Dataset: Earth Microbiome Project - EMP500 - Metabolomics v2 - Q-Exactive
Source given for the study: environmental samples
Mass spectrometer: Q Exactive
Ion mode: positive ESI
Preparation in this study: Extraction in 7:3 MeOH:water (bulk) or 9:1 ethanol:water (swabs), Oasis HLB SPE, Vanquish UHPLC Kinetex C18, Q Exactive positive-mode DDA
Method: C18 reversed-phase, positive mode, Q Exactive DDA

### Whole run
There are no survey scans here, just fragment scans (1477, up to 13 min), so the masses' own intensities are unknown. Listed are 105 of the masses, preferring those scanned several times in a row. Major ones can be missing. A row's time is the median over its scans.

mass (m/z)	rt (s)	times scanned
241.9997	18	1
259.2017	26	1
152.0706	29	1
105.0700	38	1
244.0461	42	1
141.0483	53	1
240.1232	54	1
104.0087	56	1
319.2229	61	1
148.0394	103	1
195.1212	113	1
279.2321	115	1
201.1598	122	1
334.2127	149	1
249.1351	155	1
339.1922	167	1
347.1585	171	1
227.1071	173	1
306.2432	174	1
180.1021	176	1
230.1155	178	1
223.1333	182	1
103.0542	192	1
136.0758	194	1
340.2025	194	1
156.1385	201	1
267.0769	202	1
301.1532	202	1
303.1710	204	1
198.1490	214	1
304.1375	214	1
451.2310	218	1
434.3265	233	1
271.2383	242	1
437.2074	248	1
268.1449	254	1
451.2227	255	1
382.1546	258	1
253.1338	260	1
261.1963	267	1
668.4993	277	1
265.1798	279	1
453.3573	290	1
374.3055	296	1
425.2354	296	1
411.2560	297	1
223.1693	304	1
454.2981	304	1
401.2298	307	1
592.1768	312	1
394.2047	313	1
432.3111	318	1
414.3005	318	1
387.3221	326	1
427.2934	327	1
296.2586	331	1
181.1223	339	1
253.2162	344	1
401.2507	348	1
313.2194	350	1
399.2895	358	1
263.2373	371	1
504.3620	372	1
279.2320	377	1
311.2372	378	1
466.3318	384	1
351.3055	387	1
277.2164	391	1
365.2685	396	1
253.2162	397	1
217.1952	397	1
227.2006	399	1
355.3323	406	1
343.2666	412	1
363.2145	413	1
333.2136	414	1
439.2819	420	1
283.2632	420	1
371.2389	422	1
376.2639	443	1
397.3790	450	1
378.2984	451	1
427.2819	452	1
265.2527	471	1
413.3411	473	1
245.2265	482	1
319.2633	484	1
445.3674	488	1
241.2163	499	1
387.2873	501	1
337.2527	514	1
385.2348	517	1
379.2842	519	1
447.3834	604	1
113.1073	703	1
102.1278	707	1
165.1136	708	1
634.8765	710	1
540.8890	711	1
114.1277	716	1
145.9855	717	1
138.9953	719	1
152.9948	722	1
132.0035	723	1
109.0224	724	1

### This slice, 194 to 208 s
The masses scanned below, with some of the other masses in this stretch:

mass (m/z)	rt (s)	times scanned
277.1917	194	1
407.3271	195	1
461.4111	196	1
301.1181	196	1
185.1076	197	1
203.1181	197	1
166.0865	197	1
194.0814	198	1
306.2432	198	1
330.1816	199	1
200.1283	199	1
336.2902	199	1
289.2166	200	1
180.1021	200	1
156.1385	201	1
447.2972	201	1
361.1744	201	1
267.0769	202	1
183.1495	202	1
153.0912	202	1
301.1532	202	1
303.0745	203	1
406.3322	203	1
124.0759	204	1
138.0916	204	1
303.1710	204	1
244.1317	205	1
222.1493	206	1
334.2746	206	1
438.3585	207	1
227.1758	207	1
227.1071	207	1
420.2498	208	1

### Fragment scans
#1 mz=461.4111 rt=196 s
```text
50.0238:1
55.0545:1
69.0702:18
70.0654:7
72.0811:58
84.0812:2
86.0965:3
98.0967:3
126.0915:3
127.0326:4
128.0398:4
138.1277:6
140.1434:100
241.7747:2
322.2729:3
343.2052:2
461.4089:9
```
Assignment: Composition C29H53N2O2+; not identified further. Estimated probability 0.99.
Annotated peaks: 69.0702 C5H9+; 70.0654 C4H8N+; 72.0811 C4H10N+; 138.1277 C9H16N+; 140.1434 C9H18N+; 461.4089 C29H53N2O2+ (precursor)

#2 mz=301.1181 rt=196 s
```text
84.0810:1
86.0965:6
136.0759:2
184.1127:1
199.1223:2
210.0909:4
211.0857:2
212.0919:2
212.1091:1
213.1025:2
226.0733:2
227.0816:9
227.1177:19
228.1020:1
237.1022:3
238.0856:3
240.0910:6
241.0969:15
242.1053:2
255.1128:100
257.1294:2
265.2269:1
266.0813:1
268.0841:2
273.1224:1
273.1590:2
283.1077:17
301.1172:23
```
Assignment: Ion C16H17N2O4+, likely [M+H]+ of C16H16N2O4; structure open. Estimated probability 0.83.
Possible structures for C16H16N2O4 [M+H]+ (probability): 5% C=CC1=C(C)C(=CC2=C(C)C(=CCC(=O)O)C(=O)N2)NC1=O (in silico); 5% C=CC1=C(C)C(=O)NC1=CC1=C(C)C(=CCC(=O)O)C(=O)N1 (in silico); 90% something else
Annotated peaks: 210.0909 C14H12NO+ loss of C2H5NO3; 227.0816 C13H11N2O2+ loss of C3H6O2; 227.1177 C14H15N2O+ loss of C2H2O3; 241.0969 C14H13N2O2+ loss of C2H4O2; 255.1128 C15H15N2O2+ loss of CH2O2; 283.1077 C16H15N2O3+ loss of H2O; 301.1172 C16H17N2O4+ (precursor)

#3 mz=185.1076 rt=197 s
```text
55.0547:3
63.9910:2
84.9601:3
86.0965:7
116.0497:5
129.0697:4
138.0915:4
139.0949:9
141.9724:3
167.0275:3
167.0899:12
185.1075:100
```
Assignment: Composition C12H13N2+; not identified further. A better scan would help confirm this.

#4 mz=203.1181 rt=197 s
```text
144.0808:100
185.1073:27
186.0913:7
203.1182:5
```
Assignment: Tentatively N-Acetyltryptamine, CC(=O)NCCc1c[nH]c2ccccc12 (C12H14N2O, [M+H]+). Estimated probability 0.58. Class: Indoles and derivatives.
Possible structures for C12H14N2O [M+H]+ (probability): 58% N-Acetyltryptamine, CC(=O)NCCc1c[nH]c2ccccc12; 42% something else
Annotated peaks: 144.0808 C10H10N+ loss of C2H5NO; 185.1073 C12H13N2+ loss of H2O; 186.0913 C12H12NO+ loss of NH3; 203.1182 C12H15N2O+ (precursor)

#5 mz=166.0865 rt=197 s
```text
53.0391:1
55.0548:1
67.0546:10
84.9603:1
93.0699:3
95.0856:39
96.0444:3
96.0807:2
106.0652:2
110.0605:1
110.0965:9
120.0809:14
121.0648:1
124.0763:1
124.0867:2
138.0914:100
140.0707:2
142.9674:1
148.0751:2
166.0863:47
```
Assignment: Composition C9H12NO2+; not identified further. Estimated probability 1.00.
Annotated peaks: 67.0546 C5H7+ loss of C4H5NO2; 95.0856 C7H11+ loss of C2HNO2; 110.0965 C7H12N+ loss of C2O2; 120.0809 C8H10N+ loss of CH2O2; 138.0914 C8H12NO+ loss of CO; 166.0863 C9H12NO2+ (precursor)

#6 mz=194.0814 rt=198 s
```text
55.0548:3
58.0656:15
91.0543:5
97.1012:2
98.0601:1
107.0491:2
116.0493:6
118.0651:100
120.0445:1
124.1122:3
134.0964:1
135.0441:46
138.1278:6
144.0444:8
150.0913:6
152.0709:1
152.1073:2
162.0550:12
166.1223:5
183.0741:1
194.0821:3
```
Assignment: Ion C10H12NO3+, likely [M+H]+ of C10H11NO3; structure open. Estimated probability 0.93.
Annotated peaks: 58.0656 C3H8N+ loss of C7H4O3; 91.0543 C7H7+ loss of C3H5NO3; 116.0493 C8H6N+ loss of C2H6O3; 118.0651 C8H8N+ loss of C2H4O3; 135.0441 C8H7O2+ loss of C2H5NO; 144.0444 C9H6NO+; 150.0913 C9H12NO+ loss of CO2; 162.0550 C9H8NO2+ loss of CH4O

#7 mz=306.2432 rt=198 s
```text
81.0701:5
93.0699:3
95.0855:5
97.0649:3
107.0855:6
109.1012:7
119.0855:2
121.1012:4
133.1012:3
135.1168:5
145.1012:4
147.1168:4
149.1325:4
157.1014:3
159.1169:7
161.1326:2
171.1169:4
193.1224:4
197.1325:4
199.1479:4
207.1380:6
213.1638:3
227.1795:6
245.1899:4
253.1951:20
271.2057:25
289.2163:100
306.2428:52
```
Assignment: Composition C19H32NO2+; not identified further. Estimated probability 1.00.
Annotated peaks: 81.0701 C6H9+; 95.0855 C7H11+; 107.0855 C8H11+ loss of C11H21NO2; 109.1012 C8H13+ loss of C11H19NO2; 145.1012 C11H13+ loss of C8H19NO2; 149.1325 C11H17+ loss of C8H15NO2; 159.1169 C12H15+ loss of C7H17NO2; 207.1380 C13H19O2+ loss of C6H13N; 227.1795 C17H23+; 245.1899 C17H25O+ loss of C2H7NO; 253.1951 C19H25+ loss of 2 H2O + NH3; 271.2057 C19H27O+ loss of H2O + NH3; 289.2163 C19H29O2+ loss of NH3; 306.2428 C19H32NO2+ (precursor)

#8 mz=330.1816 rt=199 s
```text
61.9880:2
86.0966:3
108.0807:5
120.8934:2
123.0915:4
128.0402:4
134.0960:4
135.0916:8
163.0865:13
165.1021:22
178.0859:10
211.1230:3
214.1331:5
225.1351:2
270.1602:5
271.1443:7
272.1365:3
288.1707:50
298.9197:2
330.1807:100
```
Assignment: Tentative composition C18H24N3O3+. Estimated probability 0.76.
Annotated peaks: 86.0966 C5H12N+; 108.0807 C7H10N+; 123.0915 C7H11N2+; 134.0960 C9H12N+ loss of C9H12N2O3; 135.0916 C8H11N2+ loss of C10H13NO3; 163.0865 C9H11N2O+ loss of C9H13NO2; 165.1021 C9H13N2O+ loss of C9H11NO2; 178.0859 C10H12NO2+ loss of C8H12N2O; 211.1230 C14H15N2+ loss of C4H9NO3; 214.1331 C13H16N3+ loss of C5H8O3; 270.1602 C16H20N3O+ loss of C2H4O2; 271.1443 C16H19N2O2+ loss of C2H5NO; 288.1707 C16H22N3O2+ loss of C2H2O; 330.1807 C18H24N3O3+ (precursor)

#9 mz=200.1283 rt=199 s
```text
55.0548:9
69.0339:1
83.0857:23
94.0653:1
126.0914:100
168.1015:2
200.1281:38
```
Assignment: Composition C10H18NO3+; not identified further. Estimated probability 1.00.
Annotated peaks: 55.0548 C4H7+ loss of C6H11NO3; 83.0857 C6H11+ loss of C4H7NO3; 126.0914 C7H12NO+ loss of C3H6O2; 200.1281 C10H18NO3+ (precursor)

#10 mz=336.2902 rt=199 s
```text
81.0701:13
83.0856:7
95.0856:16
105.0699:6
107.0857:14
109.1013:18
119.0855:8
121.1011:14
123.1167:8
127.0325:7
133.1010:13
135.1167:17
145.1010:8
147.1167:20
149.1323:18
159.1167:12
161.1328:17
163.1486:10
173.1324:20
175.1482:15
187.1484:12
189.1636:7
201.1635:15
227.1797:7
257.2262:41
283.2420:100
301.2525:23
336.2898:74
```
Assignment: Composition C21H38NO2+; not identified further. Estimated probability 1.00. Class: Steroids and steroid derivatives.
Annotated peaks: 81.0701 C6H9+; 83.0856 C6H11+; 95.0856 C7H11+; 105.0699 C8H9+; 107.0857 C8H11+; 109.1013 C8H13+; 119.0855 C9H11+; 123.1167 C9H15+; 145.1010 C11H13+; 149.1323 C11H17+ loss of C10H21NO2; 159.1167 C12H15+; 161.1328 C12H17+ loss of C9H21NO2; 163.1486 C12H19+ loss of C9H19NO2; 173.1324 C13H17+; 175.1482 C13H19+ loss of C8H19NO2; 189.1636 C14H21+ loss of C7H17NO2; 257.2262 C19H29+; 283.2420 C21H31+ loss of 2 H2O + NH3; 301.2525 C21H33O+ loss of H2O + NH3; 336.2898 C21H38NO2+ (precursor)

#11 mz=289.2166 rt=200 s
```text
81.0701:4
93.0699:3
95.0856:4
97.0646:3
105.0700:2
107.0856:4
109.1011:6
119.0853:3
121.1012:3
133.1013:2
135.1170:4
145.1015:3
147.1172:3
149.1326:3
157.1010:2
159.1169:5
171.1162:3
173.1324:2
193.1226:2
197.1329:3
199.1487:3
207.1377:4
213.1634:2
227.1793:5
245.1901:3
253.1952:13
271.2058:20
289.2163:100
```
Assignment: Composition C19H29O2+; not identified further. Estimated probability 1.00. Class: Steroids and steroid derivatives.
Annotated peaks: 81.0701 C6H9+; 93.0699 C7H9+ loss of C12H20O2; 95.0856 C7H11+ loss of C12H18O2; 97.0646 C6H9O+ loss of C13H20O; 105.0700 C8H9+ loss of C11H20O2; 107.0856 C8H11+ loss of C11H18O2; 109.1011 C8H13+ loss of C11H16O2; 119.0853 C9H11+ loss of C10H18O2; 145.1015 C11H13+ loss of C8H16O2; 149.1326 C11H17+ loss of C8H12O2; 157.1010 C12H13+ loss of C7H16O2; 159.1169 C12H15+ loss of C7H14O2; 171.1162 C13H15+ loss of C6H14O2; 173.1324 C13H17+ loss of C6H12O2; 193.1226 C12H17O2+ loss of C7H12; 199.1487 C15H19+ loss of C4H10O2; 207.1377 C13H19O2+ loss of C6H10; 213.1634 C16H21+ loss of C3H8O2; 227.1793 C17H23+ loss of C2H6O2; 245.1901 C17H25O+ loss of C2H4O; 253.1952 C19H25+ loss of 2 H2O; 271.2058 C19H27O+ loss of H2O; 289.2163 C19H29O2+ (precursor)

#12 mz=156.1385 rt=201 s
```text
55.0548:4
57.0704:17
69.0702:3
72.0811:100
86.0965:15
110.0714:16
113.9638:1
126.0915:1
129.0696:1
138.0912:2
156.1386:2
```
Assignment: Ion C9H18NO+, likely [M+H]+ of C9H17NO; structure open. Estimated probability 0.85.
Possible structures (probability): 5% Imagabalin, CCCC(C)CC(N)CC(=O)O as [M+H-H2O]+; 3% 3-methyl-N-(2-methylprop-2-enyl)butanamide, C=C(C)CNC(=O)CC(C)C as [M+H]+; 3% 1-pyrrolidin-1-ylpentan-1-one, CCCCC(=O)N1CCCC1 as [M+H]+; 89% something else
Annotated peaks: 55.0548 C4H7+ loss of C5H11NO; 57.0704 C4H9+ loss of C5H9NO; 72.0811 C4H10N+ loss of C5H8O; 86.0965 C5H12N+ loss of C4H6O; 156.1386 C9H18NO+ (precursor)

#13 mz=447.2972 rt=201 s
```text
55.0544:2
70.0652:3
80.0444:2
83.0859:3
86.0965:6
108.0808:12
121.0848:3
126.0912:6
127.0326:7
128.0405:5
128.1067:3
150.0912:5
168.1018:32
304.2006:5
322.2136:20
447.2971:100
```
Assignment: Tentative composition C24H39N4O4+. Estimated probability 0.78.
Annotated peaks: 55.0544 C4H7+; 70.0652 C4H8N+; 83.0859 C6H11+; 86.0965 C5H12N+; 108.0808 C7H10N+; 126.0912 C7H12NO+; 128.1067 C7H14NO+; 150.0912 C9H12NO+; 168.1018 C9H14NO2+; 322.2136 C17H28N3O3+ loss of C7H11NO; 447.2971 C24H39N4O4+ (precursor)

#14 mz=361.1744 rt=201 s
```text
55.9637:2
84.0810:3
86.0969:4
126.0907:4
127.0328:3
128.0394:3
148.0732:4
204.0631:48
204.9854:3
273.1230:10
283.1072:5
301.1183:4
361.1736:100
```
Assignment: By mass alone: 86.0969 C5H12N+, 84.0810 C5H10N+. No confident formula. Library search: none.

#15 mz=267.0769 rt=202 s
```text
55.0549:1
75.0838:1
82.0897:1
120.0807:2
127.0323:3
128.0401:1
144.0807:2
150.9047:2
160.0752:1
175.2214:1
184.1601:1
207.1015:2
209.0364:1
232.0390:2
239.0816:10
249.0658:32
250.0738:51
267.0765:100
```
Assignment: Ion C15H11N2O3+, likely [M+H]+ of C15H10N2O3; structure open. Estimated probability 0.95.
Possible structures for C15H10N2O3 [M+H]+ (probability): 4% COc1ccc2c3cc[n+]([O-])c4ccc(=O)n(c2c1)c34; 4% 2,12-dihydroxybenzimidazolo[2,1-a]isoquinolin-3-one, O=c1cc2ccn3c4ccccc4n(O)c3c-2cc1O; 3% [O-][n+]1c2c(O)cccc2cc2c1c1ccccc1n2O (in silico); 89% something else
Annotated peaks: 239.0816 C14H11N2O2+ loss of CO; 249.0658 C15H9N2O2+ loss of H2O; 250.0738 C15H10N2O2+•; 267.0765 C15H11N2O3+ (precursor)

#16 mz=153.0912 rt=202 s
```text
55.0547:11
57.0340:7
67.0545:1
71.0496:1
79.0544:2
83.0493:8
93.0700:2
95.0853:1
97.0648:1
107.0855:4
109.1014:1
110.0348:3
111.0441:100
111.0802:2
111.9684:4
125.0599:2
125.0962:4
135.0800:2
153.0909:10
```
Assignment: Ion C9H13O2+, likely [M+H]+ of C9H12O2; structure open. Estimated probability 0.80.
Possible structures for C9H12O2 [M+H]+ (probability): 9% 2-Isopropyl-1,4-benzenediol, CC(C)c1cc(O)ccc1O; 7% 4-butylcyclopent-4-ene-1,3-dione, CCCCC1=CC(=O)CC1=O; 5% 3-butylidene-5-methylfuran-2-one, CCCC=C1C=C(C)OC1=O; 79% something else
Annotated peaks: 55.0547 C4H7+ loss of C5H6O2; 57.0340 C3H5O+ loss of C6H8O; 83.0493 C5H7O+ loss of C4H6O; 111.0441 C6H7O2+ loss of C3H6; 153.0909 C9H13O2+ (precursor)

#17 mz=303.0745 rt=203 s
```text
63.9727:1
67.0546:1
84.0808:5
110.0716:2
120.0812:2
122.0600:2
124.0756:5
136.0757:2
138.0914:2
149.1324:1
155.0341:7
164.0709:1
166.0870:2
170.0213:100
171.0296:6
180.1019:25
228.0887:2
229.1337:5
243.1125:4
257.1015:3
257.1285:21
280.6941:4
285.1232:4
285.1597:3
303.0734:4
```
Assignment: By mass alone: 155.0341 C7H7O4+. Formula candidates: C12H16ClN2O5+, score 0.13. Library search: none.

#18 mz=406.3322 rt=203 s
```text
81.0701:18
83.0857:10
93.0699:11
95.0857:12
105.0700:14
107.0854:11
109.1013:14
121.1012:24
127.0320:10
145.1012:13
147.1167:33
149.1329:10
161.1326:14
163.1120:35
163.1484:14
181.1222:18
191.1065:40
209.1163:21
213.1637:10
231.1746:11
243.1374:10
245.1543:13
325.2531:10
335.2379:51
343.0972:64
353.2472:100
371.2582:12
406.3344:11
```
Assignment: Composition C25H44NO3+; not identified further. Estimated probability 0.93. Class: Steroids and steroid derivatives. A better scan would help confirm this.
Annotated peaks: 81.0701 C6H9+; 83.0857 C6H11+; 93.0699 C7H9+; 95.0857 C7H11+; 105.0700 C8H9+; 107.0854 C8H11+; 109.1013 C8H13+; 145.1012 C11H13+; 149.1329 C11H17+; 161.1326 C12H17+; 163.1120 C11H15O+; 163.1484 C12H19+; 181.1222 C11H17O2+; 191.1065 C12H15O2+; 213.1637 C16H21+; 231.1746 C16H23O+ loss of C9H21NO2; 325.2531 C23H33O+; 406.3344 C25H44NO3+ (precursor)

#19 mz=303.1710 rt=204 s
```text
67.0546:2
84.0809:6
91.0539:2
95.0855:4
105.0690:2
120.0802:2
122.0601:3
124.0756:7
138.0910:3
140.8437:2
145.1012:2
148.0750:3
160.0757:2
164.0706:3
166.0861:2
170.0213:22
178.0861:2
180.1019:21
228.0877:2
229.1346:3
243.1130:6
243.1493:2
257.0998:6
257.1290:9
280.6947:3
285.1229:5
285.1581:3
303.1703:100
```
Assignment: Ion C17H23N2O3+, likely [M+H]+ of C17H22N2O3; structure open. A better scan would help confirm this. Estimated probability 0.80.
Annotated peaks: 67.0546 C5H7+; 84.0809 C5H10N+; 91.0539 C7H7+; 95.0855 C7H11+; 105.0690 C8H9+ loss of C9H14N2O3; 120.0802 C8H10N+ loss of C9H13NO3; 122.0601 C7H8NO+ loss of C10H15NO2; 124.0756 C7H10NO+ loss of C10H13NO2; 138.0910 C8H12NO+ loss of C9H11NO2; 145.1012 C11H13+ loss of C6H10N2O3; 148.0750 C9H10NO+ loss of C8H13NO2; 160.0757 C10H10NO+ loss of C7H13NO2; 164.0706 C9H10NO2+ loss of C8H13NO; 166.0861 C9H12NO2+ loss of C8H11NO; 178.0861 C10H12NO2+ loss of C7H11NO; 180.1019 C10H14NO2+ loss of C7H9NO; 229.1346 C14H17N2O+ loss of C3H6O2; 243.1130 C14H15N2O2+ loss of C3H8O; 243.1493 C15H19N2O+ loss of C2H4O2; 257.1290 C15H17N2O2+ loss of C2H6O; 303.1703 C17H23N2O3+ (precursor)

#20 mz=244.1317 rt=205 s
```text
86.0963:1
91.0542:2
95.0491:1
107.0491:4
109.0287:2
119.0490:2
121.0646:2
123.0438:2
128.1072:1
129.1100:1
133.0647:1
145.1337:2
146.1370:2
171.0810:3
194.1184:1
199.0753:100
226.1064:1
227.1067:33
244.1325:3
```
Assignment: Composition C13H19NNaO2+; not identified further. Another ion of the same compound would help confirm this. Much of the strong signal is not assigned to this ion.

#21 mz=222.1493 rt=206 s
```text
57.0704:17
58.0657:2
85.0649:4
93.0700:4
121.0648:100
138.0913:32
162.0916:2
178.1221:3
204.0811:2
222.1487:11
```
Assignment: Putatively C5:0 Tyramine (C13H19NO2, [M+H]+): c1cc(O)ccc1CCNC(=O)CCCC.
Annotated peaks: 57.0704 C4H9+ loss of C9H11NO2; 85.0649 C5H9O+ loss of C8H11NO; 93.0700 C7H9+ loss of C6H11NO2; 121.0648 C8H9O+ loss of C5H11NO; 138.0913 C8H12NO+ loss of C5H8O; 222.1487 C13H20NO2+ (precursor)

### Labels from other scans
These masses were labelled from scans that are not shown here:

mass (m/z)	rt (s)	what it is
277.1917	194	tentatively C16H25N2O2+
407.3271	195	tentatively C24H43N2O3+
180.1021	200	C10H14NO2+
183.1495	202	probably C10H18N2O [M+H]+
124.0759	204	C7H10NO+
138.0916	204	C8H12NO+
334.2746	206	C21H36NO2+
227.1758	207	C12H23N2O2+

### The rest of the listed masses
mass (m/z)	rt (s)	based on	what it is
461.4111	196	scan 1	C29H53N2O2+
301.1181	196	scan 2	probably C16H16N2O4 [M+H]+
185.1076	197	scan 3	probably C12H13N2+
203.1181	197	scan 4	tentatively N-Acetyltryptamine, C12H14N2O [M+H]+
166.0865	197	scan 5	C9H12NO2+
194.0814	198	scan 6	probably C10H11NO3 [M+H]+
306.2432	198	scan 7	C19H32NO2+
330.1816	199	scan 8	tentatively C18H24N3O3+
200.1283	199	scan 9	C10H18NO3+
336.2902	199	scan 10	C21H38NO2+
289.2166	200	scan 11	C19H29O2+
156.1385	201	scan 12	probably C9H17NO [M+H]+
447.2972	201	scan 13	tentatively C24H39N4O4+
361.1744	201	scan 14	not assigned
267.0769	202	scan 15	probably C15H10N2O3 [M+H]+
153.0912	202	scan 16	probably C9H12O2 [M+H]+
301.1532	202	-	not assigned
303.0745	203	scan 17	not assigned
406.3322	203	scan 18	probably C25H44NO3+
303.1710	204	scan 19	probably C17H22N2O3 [M+H]+
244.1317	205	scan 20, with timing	probably [M+Na]+ of the molecule that gives 222.1493 (putatively C5:0 Tyramine)
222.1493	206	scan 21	putatively C5:0 Tyramine, C13H19NO2 [M+H]+
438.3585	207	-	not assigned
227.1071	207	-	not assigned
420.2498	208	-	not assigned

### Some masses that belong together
- At 206 s, 2 masses probably come from one molecule, putatively C5:0 Tyramine (C13H19NO2): 222.1493 [M+H]+ and 244.1317 [M+Na]+.